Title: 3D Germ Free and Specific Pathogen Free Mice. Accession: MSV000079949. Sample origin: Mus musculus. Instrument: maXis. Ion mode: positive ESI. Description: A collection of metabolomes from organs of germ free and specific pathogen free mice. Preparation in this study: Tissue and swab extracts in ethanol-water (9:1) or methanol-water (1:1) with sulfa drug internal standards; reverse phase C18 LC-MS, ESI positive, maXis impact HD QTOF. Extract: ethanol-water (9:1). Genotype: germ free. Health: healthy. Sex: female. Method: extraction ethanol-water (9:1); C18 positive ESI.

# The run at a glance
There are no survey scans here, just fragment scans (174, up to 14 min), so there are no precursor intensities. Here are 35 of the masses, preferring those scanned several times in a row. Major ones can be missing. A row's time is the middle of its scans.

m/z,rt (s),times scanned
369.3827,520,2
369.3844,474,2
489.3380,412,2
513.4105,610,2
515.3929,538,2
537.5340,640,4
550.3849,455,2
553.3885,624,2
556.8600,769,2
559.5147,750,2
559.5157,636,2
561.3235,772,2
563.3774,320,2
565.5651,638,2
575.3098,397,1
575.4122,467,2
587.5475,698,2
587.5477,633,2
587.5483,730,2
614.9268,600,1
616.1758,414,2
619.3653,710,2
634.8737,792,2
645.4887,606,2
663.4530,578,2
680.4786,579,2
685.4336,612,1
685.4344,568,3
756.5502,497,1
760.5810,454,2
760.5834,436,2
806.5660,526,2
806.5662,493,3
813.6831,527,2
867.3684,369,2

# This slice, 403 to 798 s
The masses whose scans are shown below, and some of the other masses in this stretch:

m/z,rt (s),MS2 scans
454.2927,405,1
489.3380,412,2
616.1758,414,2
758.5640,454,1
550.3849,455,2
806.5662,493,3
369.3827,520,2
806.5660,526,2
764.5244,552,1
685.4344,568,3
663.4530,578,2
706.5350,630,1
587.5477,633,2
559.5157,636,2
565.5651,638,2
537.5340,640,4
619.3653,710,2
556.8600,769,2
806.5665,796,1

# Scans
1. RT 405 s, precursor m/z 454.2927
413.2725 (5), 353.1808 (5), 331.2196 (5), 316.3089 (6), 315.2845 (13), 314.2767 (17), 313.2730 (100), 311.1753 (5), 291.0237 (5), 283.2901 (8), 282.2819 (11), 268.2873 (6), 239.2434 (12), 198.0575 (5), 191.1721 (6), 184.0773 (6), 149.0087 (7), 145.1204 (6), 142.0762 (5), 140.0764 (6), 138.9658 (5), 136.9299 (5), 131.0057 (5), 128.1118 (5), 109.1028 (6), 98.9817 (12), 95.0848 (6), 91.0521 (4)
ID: Composition C21H45NO7P+; not identified further. Confidence 0.97. Likely class: Glycerophospholipids.
Peaks: 313.2730: C19H37O3+ | 95.0848: C7H11+

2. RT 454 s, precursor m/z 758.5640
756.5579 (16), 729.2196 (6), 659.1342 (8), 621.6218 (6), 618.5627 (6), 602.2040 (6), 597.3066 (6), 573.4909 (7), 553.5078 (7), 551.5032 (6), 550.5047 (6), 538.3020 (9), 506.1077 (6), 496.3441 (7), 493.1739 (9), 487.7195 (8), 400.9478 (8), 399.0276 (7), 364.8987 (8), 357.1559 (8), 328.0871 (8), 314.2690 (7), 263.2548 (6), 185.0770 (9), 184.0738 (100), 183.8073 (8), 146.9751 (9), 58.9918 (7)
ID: [M+H]+ of PC 34:2, C42H80NO8P (rule-based lipid annotation). Only the total of carbons and double bonds is known.
Peaks: 621.6218: C41H81O3+ | 551.5032: C35H67O4+ | 314.2690: C18H36NO3+ | 184.0738: C5H15NO4P+

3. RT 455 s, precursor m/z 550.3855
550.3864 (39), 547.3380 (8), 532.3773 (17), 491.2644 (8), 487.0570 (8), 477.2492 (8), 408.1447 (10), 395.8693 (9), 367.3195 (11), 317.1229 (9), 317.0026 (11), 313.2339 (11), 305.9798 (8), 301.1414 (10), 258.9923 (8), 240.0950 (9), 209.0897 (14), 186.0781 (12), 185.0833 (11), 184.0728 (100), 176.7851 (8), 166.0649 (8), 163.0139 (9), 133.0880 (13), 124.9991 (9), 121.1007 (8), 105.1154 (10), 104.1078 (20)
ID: lysophosphatidylcholine; LPC 20:1; C28H56NO7P; [M+H]+.
Peaks: 532.3773: C28H55NO6P+ (H2O lost) | 367.3195: C23H43O3+ | 301.1414: C11H26O7P+ | 185.0833: C12H11NO+• | 184.0728: C5H15NO4P+ | 166.0649: C12H8N+ | 124.9991: C2H6O4P+ | 121.1007: C9H13+ | 104.1078: C5H14NO+

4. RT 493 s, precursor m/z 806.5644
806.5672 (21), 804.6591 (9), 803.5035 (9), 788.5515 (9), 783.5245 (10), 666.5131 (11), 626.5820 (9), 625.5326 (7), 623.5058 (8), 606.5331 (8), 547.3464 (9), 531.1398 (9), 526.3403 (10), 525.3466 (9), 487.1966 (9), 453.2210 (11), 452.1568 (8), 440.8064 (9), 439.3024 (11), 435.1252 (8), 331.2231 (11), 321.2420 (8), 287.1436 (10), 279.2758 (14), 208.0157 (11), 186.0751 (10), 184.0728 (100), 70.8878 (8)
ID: [M+H]+ of PC 38:6, C46H80NO8P (rule-based lipid annotation).
Peaks: 806.5672: precursor | 321.2420: C20H33O3+ | 287.1436: C21H19O+ | 208.0157: C9H7NO3P+ | 184.0728: C5H15NO4P+

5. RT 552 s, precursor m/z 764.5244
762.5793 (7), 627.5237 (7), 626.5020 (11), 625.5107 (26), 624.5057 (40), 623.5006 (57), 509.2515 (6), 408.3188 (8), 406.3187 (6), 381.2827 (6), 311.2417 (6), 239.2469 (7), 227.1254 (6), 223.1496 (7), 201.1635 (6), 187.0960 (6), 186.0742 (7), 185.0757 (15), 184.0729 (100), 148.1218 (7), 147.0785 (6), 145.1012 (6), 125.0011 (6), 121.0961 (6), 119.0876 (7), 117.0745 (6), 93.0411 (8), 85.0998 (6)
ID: Composition C43H75NO8P+; not identified further. Confidence 0.95. Likely class: Glycerophospholipids.
Peaks: 201.1635: C15H21+ | 187.0960: C9H15O4+ | 184.0729: C5H15NO4P+ | 145.1012: C11H13+

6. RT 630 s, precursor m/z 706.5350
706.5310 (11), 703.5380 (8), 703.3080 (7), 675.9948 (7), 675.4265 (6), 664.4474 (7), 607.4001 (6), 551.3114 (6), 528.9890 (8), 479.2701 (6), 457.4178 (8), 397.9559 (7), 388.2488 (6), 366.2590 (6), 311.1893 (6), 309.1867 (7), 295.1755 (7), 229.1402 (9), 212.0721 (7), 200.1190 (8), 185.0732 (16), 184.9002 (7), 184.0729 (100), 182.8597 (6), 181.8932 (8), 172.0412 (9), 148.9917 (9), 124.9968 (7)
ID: [M+H]+ of PC 30:0, C38H76NO8P (rule-based lipid annotation).
Peaks: 706.5310: precursor | 388.2488: C23H34NO4+ | 309.1867: C21H25O2+ | 184.0729: C5H15NO4P+

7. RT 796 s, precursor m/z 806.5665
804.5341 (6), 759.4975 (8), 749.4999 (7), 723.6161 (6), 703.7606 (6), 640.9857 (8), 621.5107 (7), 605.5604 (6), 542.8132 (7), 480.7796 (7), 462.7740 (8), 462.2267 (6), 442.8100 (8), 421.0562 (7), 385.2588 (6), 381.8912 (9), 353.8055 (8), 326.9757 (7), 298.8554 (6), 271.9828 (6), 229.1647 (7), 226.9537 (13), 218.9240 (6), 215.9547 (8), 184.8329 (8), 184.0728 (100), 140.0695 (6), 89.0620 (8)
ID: Lipid: PC 38:6 (C46H80NO8P, [M+H]+). Only the total of carbons and double bonds is known.
Peaks: 462.2267: C21H37NO8P+ | 184.0728: C5H15NO4P+

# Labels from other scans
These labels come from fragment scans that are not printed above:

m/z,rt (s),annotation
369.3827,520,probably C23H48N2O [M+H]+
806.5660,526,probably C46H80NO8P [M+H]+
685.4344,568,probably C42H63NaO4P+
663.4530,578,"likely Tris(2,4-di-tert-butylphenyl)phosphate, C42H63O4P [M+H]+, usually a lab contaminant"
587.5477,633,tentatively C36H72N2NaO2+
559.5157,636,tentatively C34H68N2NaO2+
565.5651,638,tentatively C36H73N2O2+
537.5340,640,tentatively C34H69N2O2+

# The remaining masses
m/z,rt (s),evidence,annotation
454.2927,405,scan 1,C21H45NO7P+
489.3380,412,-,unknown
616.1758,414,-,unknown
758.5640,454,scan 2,"PC 34:2, C42H80NO8P [M+H]+"
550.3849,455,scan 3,"LPC 20:1, C28H56NO7P [M+H]+"
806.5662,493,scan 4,"PC 38:6, C46H80NO8P [M+H]+"
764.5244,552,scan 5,C43H75NO8P+
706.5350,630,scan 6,"PC 30:0, C38H76NO8P [M+H]+"
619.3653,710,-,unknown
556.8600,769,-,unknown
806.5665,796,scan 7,"PC 38:6, C46H80NO8P [M+H]+"